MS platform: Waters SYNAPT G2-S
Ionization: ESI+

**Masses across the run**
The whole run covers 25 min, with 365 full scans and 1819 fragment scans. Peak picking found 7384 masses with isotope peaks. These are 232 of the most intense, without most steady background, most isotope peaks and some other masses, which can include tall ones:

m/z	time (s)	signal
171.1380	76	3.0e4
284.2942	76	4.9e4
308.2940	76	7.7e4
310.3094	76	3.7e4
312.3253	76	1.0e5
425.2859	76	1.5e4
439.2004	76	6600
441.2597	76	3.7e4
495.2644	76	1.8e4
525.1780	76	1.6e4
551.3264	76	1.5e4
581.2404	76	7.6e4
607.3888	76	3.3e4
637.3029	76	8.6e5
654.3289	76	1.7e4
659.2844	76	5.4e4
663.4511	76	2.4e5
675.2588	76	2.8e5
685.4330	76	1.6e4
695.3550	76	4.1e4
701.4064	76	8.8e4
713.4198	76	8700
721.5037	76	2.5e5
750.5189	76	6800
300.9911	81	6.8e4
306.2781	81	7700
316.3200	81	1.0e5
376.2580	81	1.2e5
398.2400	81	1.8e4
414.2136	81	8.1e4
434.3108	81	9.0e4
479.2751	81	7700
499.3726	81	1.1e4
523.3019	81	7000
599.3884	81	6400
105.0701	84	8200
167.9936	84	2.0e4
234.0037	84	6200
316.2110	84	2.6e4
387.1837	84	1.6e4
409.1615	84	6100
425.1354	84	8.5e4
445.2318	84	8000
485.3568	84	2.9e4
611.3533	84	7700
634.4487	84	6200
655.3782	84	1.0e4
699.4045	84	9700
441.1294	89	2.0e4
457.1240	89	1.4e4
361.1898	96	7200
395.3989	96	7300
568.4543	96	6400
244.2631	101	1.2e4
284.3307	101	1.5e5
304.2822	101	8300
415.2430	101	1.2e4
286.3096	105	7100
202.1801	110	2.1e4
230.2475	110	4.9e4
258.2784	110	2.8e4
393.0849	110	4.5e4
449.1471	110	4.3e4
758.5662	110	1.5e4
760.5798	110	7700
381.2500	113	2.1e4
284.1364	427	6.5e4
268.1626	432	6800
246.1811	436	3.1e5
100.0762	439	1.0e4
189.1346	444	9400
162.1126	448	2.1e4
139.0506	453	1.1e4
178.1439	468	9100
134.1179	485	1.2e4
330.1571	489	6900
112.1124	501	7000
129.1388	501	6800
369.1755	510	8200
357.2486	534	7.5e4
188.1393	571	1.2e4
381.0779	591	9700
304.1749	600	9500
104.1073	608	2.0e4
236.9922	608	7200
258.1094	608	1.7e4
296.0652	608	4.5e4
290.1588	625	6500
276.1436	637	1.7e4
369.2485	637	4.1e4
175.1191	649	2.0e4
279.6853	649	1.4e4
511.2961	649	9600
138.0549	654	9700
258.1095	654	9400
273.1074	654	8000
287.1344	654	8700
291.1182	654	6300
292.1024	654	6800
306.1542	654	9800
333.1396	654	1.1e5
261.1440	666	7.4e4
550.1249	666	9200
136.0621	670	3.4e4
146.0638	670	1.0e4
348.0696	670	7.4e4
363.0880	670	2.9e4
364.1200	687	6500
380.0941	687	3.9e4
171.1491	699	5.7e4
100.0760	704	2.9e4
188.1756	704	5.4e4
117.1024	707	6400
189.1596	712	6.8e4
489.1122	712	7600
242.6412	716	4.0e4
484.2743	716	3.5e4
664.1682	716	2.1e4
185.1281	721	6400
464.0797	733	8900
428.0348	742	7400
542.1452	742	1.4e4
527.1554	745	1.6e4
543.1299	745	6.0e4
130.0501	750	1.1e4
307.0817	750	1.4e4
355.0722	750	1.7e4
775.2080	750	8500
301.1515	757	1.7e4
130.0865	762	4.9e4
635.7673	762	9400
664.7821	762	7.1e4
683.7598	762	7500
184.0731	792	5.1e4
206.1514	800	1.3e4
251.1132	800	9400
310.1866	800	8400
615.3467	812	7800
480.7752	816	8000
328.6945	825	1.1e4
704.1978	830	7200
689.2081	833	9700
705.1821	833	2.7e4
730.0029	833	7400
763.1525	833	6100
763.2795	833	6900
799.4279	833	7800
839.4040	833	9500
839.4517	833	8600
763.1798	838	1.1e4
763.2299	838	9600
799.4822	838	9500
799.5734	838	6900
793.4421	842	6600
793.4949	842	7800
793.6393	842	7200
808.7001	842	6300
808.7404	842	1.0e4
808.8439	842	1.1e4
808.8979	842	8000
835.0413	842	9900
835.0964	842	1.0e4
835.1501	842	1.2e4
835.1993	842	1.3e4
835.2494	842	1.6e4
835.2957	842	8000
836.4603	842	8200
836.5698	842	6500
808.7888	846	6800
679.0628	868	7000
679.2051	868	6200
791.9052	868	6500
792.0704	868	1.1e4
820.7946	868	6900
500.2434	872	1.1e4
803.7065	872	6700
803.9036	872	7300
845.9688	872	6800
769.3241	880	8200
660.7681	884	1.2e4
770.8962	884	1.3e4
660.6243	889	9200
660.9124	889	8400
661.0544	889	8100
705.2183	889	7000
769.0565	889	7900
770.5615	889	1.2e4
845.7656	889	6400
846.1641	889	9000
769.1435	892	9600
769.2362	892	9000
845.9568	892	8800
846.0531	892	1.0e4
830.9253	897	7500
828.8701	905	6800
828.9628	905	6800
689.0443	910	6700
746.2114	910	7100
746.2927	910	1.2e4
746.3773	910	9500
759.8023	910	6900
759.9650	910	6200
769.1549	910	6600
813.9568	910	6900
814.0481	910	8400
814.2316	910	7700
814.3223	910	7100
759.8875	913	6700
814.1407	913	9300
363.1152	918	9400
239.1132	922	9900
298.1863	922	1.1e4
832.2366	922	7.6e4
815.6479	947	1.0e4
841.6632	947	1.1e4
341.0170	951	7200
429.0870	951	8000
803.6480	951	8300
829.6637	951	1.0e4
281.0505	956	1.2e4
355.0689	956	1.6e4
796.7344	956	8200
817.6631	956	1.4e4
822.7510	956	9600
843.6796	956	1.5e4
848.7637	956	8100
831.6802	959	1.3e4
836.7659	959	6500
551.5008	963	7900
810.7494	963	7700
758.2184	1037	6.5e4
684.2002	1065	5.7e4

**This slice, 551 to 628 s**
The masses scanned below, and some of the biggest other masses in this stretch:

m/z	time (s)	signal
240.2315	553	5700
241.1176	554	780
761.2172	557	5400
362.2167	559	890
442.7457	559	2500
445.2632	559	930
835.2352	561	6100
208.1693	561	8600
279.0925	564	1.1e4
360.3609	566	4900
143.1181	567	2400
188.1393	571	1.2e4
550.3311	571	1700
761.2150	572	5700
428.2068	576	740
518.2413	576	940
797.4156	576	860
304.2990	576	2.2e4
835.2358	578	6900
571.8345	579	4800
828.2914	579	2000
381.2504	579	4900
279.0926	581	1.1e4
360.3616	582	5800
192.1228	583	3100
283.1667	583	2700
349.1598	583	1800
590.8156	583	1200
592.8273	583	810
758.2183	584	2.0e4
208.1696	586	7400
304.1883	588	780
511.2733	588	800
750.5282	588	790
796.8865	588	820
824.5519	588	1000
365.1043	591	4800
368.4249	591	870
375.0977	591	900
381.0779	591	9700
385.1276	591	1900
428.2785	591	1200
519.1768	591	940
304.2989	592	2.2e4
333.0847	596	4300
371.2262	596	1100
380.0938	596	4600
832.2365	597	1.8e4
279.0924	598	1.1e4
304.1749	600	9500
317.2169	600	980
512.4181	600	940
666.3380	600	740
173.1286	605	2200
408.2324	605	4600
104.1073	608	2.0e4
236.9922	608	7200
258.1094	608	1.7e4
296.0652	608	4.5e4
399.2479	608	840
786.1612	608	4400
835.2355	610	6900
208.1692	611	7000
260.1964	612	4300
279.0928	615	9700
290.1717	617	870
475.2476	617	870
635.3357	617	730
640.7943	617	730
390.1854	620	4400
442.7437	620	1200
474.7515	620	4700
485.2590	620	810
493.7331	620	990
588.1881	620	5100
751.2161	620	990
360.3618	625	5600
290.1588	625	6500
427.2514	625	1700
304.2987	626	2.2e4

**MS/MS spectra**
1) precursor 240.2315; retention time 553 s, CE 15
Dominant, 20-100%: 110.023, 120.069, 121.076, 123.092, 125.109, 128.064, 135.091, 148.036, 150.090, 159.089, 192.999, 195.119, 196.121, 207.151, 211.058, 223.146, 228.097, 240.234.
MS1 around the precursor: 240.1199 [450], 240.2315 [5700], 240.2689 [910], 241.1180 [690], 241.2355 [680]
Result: Unassigned.

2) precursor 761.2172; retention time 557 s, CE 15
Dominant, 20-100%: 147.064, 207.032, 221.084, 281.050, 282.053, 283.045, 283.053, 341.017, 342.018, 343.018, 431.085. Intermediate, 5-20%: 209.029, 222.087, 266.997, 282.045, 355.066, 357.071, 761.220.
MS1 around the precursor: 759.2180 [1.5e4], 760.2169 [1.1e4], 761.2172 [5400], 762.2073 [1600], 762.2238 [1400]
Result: Likely siloxane background ion. This scan alone may not settle the call. The spectrum may be mixed.

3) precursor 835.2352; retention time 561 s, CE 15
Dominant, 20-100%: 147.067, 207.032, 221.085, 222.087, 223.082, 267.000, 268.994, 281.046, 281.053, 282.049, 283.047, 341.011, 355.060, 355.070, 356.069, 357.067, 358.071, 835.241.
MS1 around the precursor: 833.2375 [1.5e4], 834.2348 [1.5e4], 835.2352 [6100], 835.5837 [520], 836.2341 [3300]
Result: By mass alone: 147.067 C7H7N4+.

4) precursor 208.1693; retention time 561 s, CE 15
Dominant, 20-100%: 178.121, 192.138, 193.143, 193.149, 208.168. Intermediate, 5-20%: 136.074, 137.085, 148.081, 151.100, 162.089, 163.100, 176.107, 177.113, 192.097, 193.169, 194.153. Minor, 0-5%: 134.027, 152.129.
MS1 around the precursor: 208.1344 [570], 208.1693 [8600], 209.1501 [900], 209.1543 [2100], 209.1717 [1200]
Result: Best ion formula, uncertain: C13H22NO+. This scan alone may not settle the call.

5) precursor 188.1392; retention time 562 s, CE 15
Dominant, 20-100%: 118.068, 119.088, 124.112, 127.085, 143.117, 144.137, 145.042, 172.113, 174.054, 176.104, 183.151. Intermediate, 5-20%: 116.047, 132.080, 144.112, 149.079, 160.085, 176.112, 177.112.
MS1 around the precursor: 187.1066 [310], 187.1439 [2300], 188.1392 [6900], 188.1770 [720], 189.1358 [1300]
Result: Neutral losses: CH3NO to 143.117.

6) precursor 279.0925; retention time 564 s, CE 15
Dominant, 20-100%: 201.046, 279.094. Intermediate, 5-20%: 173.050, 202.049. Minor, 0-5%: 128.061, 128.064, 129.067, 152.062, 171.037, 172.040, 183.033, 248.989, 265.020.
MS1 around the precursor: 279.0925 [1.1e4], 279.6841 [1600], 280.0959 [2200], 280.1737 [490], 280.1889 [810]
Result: [M+H]+ of C18H15OP; best candidate, uncertain: Triphenylphosphine oxide, O=P(c1ccccc1)(c1ccccc1)c1ccccc1. Likely class: Benzene and substituted derivatives. This scan alone may not settle the call.
Peak formulas, by exact mass:
  201.046 C12H10OP+ (loss of C6H6)
  279.094 C18H16OP+ precursor
Possible structures for C18H15OP [M+H]+ (probability):
  Triphenylphosphine oxide, O=P(c1ccccc1)(c1ccccc1)c1ccccc1 (0.70)
  other (0.30)

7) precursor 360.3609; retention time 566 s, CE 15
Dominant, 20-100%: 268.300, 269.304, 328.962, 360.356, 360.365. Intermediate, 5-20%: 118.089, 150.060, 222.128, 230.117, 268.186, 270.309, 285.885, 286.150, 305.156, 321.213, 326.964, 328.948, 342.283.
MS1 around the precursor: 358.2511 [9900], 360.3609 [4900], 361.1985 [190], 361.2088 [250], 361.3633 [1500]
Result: Best ion formula, uncertain: C25H46N+. This scan alone may not settle the call.

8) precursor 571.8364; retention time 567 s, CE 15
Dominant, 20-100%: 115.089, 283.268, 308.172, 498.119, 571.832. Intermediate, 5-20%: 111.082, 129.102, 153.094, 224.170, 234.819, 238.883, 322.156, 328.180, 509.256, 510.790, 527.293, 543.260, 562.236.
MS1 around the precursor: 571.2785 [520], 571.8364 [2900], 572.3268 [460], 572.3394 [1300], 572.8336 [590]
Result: By mass alone: 129.102 C6H13N2O+. The spectrum may be mixed.

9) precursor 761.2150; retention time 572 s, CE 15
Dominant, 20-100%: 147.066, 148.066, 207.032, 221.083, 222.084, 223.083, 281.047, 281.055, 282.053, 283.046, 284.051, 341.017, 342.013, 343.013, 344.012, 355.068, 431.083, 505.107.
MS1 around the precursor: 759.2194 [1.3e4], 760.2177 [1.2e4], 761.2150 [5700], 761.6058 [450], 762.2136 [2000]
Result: By mass alone: 147.066 C7H7N4+. The spectrum may be mixed.

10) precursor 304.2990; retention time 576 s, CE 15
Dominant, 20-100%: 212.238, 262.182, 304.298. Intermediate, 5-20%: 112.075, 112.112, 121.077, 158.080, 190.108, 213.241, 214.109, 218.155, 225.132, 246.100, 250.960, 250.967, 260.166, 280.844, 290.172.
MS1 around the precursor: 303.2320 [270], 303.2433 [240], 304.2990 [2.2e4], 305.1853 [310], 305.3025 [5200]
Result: [M]+ of C21H38N; a weak lead is Benzododecinium, CCCCCCCCCCCC[N+](C)(C)Cc1ccccc1 or something close to it. Likely class: Benzene and substituted derivatives.
Peak formulas, by exact mass:
  112.112 C7H14N+ (loss of C14H24)
  212.238 C14H30N+ (loss of C7H8)
  304.298 C21H38N+ precursor

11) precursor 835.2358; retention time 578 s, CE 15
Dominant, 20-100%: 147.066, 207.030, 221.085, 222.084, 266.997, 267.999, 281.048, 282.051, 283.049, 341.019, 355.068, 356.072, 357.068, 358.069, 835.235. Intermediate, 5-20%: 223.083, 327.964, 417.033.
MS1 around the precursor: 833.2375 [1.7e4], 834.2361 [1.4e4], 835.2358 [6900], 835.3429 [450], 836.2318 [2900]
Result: By mass alone: 147.066 C7H7N4+.

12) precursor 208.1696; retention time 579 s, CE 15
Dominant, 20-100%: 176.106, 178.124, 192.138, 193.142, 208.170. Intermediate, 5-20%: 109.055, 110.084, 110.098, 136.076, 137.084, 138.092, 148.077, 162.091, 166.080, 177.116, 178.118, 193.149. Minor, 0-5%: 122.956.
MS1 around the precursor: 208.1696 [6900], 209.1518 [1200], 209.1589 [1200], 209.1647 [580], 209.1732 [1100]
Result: Best ion formula, uncertain: C13H22NO+. This scan alone may not settle the call.

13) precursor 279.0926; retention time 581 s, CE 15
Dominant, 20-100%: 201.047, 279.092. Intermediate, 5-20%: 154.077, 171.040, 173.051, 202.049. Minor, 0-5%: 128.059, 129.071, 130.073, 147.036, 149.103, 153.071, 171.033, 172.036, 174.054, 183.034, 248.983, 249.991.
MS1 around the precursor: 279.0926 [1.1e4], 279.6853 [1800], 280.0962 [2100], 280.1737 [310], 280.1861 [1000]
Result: C18H15OP, seen as [M+H]+; assigned to Triphenylphosphine oxide, O=P(c1ccccc1)(c1ccccc1)c1ccccc1. Likely class: Benzene and substituted derivatives. This scan alone may not settle the call.
Peak formulas, by exact mass:
  201.047 C12H10OP+ (*P(=O)(c1ccccc1)c1ccccc1)
  279.092 C18H16OP+ precursor
Possible structures for C18H15OP [M+H]+ (probability):
  Triphenylphosphine oxide, O=P(c1ccccc1)(c1ccccc1)c1ccccc1 (0.93)
  other (0.07)

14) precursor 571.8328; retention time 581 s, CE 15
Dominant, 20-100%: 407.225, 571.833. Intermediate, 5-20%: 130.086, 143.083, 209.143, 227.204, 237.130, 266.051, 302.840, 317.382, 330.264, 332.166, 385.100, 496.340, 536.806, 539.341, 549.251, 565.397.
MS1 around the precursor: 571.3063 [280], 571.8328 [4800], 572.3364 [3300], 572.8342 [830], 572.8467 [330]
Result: Likely multiply charged ion. This ion alone may not settle the call. The spectrum may be mixed.

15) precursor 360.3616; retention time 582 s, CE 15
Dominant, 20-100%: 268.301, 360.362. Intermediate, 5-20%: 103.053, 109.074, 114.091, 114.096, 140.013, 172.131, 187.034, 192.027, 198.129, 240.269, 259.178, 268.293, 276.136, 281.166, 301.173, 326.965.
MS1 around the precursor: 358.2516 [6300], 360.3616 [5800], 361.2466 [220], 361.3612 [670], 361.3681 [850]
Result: [M]+ of C25H46N; a weak lead is Cetalkonium, CCCCCCCCCCCCCCCC[N+](C)(C)Cc1ccccc1 or something close to it.

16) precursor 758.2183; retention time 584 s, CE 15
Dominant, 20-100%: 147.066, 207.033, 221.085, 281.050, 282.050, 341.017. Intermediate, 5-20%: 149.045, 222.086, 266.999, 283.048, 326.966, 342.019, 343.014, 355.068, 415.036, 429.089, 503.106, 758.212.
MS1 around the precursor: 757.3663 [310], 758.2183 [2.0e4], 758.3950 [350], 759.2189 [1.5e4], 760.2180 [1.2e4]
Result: By mass alone: 149.045 C6H5N4O+, 147.066 C7H7N4+.

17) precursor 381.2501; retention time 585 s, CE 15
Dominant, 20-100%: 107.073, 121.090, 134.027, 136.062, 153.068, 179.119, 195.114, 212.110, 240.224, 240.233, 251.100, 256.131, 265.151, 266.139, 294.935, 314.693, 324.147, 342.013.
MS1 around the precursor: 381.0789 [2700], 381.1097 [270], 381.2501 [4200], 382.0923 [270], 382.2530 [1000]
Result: Neutral losses: C2H8NO4P to 240.233. By mass alone: 136.062 C5H6N5+. The spectrum may be mixed.

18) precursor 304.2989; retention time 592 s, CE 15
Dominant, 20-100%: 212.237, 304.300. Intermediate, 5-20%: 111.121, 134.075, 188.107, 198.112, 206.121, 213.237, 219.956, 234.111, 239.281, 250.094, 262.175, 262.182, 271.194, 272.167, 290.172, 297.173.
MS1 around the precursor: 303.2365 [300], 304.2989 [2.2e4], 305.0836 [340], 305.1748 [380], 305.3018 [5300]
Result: [M]+ of C21H38N; a weak lead is Benzododecinium, CCCCCCCCCCCC[N+](C)(C)Cc1ccccc1 or something close to it.
Peak formulas, by exact mass:
  212.237 C14H30N+ (loss of C7H8)
  304.300 C21H38N+ precursor

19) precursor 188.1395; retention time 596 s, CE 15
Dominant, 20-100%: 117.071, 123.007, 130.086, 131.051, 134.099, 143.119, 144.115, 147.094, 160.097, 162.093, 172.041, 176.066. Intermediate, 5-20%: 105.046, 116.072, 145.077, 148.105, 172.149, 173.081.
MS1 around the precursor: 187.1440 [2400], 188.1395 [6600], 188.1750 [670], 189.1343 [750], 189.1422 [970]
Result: Neutral losses: CH3NO to 143.119. By mass alone: 130.086 C6H12NO2+.

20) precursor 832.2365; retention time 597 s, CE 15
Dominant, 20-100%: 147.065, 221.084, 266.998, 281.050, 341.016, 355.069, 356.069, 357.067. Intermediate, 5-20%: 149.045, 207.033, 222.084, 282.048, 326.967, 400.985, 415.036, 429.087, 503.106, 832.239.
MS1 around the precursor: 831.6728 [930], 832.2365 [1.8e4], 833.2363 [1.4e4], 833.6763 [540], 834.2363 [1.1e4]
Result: By mass alone: 149.045 C5H9O5+, 147.065 C6H11O4+.

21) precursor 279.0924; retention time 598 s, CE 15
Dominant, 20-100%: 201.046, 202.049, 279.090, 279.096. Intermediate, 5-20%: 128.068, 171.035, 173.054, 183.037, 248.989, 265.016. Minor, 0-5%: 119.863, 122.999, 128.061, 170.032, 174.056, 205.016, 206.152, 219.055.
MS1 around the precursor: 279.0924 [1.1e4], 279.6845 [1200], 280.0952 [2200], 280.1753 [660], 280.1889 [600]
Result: [M+H]+ of C18H15OP; best candidate, uncertain: Triphenylphosphine oxide, O=P(c1ccccc1)(c1ccccc1)c1ccccc1. Likely class: Benzene and substituted derivatives. This scan alone may not settle the call.
Peak formulas, by exact mass:
  201.046 C12H10OP+ (loss of C6H6)
  279.096 C18H16OP+ precursor
Possible structures for C18H15OP [M+H]+ (probability):
  Triphenylphosphine oxide, O=P(c1ccccc1)(c1ccccc1)c1ccccc1 (0.54)
  other (0.46)

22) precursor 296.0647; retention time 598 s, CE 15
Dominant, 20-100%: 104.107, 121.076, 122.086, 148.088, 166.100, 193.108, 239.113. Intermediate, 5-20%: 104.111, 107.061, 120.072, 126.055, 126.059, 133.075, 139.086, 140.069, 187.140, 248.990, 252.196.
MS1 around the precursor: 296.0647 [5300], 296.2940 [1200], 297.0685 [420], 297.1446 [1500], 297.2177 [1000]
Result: Best ion formula, uncertain: C8H20KNO6P+. This ion alone may not settle the call.

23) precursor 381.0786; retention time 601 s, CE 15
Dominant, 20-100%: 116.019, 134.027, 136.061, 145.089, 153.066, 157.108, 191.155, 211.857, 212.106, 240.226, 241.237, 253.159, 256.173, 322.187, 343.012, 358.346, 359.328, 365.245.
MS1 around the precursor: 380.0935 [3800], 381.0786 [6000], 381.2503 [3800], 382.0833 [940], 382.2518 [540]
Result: By mass alone: 157.108 C6H13N4O+, 153.066 C7H9N2O2+. The spectrum may be mixed.

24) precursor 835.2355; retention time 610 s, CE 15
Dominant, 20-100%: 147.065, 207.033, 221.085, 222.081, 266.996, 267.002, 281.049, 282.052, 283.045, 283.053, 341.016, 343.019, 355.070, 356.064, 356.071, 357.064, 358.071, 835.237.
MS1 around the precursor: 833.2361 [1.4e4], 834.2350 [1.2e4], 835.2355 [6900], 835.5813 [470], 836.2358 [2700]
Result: By mass alone: 147.065 C6H11O4+.

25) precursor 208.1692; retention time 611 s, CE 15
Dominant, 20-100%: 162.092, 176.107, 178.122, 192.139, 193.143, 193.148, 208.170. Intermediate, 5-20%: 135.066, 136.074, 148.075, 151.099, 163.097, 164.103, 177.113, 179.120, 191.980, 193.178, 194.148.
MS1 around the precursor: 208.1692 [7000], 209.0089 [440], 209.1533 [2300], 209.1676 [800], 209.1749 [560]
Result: Best ion formula, uncertain: C13H22NO+. This ion alone may not settle the call.
Peak formulas, by exact mass:
  151.099 C9H13NO+•
  178.122 C11H16NO+ (loss of C2H6)
  192.139 C12H18NO+ (loss of CH4)
  208.170 C13H22NO+ precursor

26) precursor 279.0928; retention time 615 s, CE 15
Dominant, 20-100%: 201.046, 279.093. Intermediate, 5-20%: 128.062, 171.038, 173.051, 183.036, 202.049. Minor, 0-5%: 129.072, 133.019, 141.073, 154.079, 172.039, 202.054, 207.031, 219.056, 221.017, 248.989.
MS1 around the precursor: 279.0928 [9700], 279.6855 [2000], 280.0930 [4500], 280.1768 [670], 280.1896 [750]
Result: [M+H]+ of C18H15OP; best candidate, uncertain: Triphenylphosphine oxide, O=P(c1ccccc1)(c1ccccc1)c1ccccc1. Likely class: Benzene and substituted derivatives. This scan alone may not settle the call.
Peak formulas, by exact mass:
  201.046 C12H10OP+ (loss of C6H6)
  279.093 C18H16OP+ precursor
Possible structures for C18H15OP [M+H]+ (probability):
  Triphenylphosphine oxide, O=P(c1ccccc1)(c1ccccc1)c1ccccc1 (0.52)
  other (0.48)

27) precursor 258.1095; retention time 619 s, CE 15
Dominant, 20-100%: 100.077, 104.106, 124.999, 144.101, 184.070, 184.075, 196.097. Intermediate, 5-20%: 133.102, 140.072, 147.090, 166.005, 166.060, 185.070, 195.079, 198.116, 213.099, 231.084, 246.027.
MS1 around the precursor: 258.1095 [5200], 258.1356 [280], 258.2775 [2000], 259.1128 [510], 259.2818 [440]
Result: Composition C8H21NO6P+; not identified further. This scan alone may not settle the call.
Peak formulas, by exact mass:
  100.077 C5H10NO+
  104.106 C5H14NO+ (loss of C3H7O5P)
  124.999 C2H6O4P+ (loss of C6H15NO2)
  144.101 C7H14NO2+

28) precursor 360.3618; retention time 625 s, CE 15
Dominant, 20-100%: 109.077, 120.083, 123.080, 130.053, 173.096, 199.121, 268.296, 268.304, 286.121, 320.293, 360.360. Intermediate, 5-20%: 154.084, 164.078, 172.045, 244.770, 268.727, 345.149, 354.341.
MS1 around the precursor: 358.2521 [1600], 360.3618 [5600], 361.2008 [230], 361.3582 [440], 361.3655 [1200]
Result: Best ion formula, uncertain: C25H46N+. This scan alone may not settle the call. Some main peaks are unassigned, so the spectrum may be mixed.

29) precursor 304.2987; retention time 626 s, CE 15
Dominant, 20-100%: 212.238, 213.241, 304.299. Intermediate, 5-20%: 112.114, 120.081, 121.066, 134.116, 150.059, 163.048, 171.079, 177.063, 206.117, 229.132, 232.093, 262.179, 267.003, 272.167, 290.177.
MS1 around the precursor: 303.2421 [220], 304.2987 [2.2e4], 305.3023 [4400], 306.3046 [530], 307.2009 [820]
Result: [M]+ of C21H38N; a weak lead is Benzododecinium, CCCCCCCCCCCC[N+](C)(C)Cc1ccccc1 or something close to it. Likely class: Benzene and substituted derivatives.
Peak formulas, by exact mass:
  120.081 C8H10N+ (loss of C13H28)
  212.238 C14H30N+ (loss of C7H8)
  304.299 C21H38N+ precursor
Possible structures for C21H38N [M]+ (probability):
  Benzododecinium, CCCCCCCCCCCC[N+](C)(C)Cc1ccccc1 (0.32)
  other (0.68)

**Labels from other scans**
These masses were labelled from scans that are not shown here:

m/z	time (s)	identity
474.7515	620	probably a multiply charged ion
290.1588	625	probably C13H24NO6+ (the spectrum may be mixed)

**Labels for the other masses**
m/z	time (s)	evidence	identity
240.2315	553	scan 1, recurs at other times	not assigned (perhaps background, or a peak's tail)
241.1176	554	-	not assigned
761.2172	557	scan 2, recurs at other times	probably a siloxane background ion (perhaps background, or a peak's tail)
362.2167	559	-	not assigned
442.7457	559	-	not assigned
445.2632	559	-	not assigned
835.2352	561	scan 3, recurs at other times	not assigned (perhaps background, or a peak's tail)
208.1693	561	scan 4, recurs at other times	tentatively C13H22NO+ (perhaps background, or a peak's tail)
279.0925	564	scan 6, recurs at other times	tentatively Triphenylphosphine oxide, C18H15OP [M+H]+, usually a lab contaminant (perhaps background, or a peak's tail)
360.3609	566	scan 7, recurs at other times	tentatively C25H46N+ (perhaps background, or a peak's tail)
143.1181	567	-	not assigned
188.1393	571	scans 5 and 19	not assigned
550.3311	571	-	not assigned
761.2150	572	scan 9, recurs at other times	not assigned (perhaps background, or a peak's tail)
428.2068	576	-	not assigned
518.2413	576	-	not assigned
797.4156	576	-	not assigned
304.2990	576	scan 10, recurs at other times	tentatively Benzododecinium or an isomer, C21H38N [M]+, usually a lab contaminant (perhaps background, or a peak's tail)
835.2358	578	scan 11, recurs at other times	not assigned (perhaps background, or a peak's tail)
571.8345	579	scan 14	probably a multiply charged ion
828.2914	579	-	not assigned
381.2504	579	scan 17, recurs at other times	not assigned (perhaps background, or a peak's tail)
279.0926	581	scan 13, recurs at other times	likely Triphenylphosphine oxide, C18H15OP [M+H]+, usually a lab contaminant (perhaps background, or a peak's tail)
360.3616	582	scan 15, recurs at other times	tentatively Cetalkonium or an isomer, C25H46N [M]+, usually a lab contaminant (perhaps background, or a peak's tail)
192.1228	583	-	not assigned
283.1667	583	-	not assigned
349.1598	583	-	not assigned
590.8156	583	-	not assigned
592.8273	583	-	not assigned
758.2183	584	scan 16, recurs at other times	not assigned (perhaps background, or a peak's tail)
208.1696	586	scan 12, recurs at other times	tentatively C13H22NO+ (perhaps background, or a peak's tail)
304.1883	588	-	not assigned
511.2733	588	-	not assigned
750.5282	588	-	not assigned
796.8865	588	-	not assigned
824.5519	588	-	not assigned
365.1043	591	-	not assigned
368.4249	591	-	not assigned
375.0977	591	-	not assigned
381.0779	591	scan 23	not assigned
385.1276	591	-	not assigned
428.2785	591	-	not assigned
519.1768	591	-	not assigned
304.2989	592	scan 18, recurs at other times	tentatively Benzododecinium or an isomer, C21H38N [M]+, usually a lab contaminant (perhaps background, or a peak's tail)
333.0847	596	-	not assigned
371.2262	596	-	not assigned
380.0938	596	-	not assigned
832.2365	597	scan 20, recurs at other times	not assigned (perhaps background, or a peak's tail)
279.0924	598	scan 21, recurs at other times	tentatively Triphenylphosphine oxide, C18H15OP [M+H]+, usually a lab contaminant (perhaps background, or a peak's tail)
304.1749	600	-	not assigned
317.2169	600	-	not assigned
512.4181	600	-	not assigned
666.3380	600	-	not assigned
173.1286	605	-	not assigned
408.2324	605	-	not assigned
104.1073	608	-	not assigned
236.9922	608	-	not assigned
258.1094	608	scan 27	probably C8H21NO6P+
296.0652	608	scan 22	tentatively C8H20KNO6P+
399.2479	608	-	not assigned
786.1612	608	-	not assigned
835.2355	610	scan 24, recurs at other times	not assigned (perhaps background, or a peak's tail)
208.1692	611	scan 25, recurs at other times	tentatively C13H22NO+ (perhaps background, or a peak's tail)
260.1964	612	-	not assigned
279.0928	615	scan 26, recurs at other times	tentatively Triphenylphosphine oxide, C18H15OP [M+H]+, usually a lab contaminant (perhaps background, or a peak's tail)
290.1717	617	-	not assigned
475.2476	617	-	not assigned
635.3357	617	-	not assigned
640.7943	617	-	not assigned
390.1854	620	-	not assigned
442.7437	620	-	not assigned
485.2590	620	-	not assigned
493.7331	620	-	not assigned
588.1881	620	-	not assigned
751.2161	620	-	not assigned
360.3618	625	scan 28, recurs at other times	tentatively C25H46N+ (the spectrum may be mixed) (perhaps background, or a peak's tail)
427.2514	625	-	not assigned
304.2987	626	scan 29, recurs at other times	tentatively Benzododecinium or an isomer, C21H38N [M]+, usually a lab contaminant (perhaps background, or a peak's tail)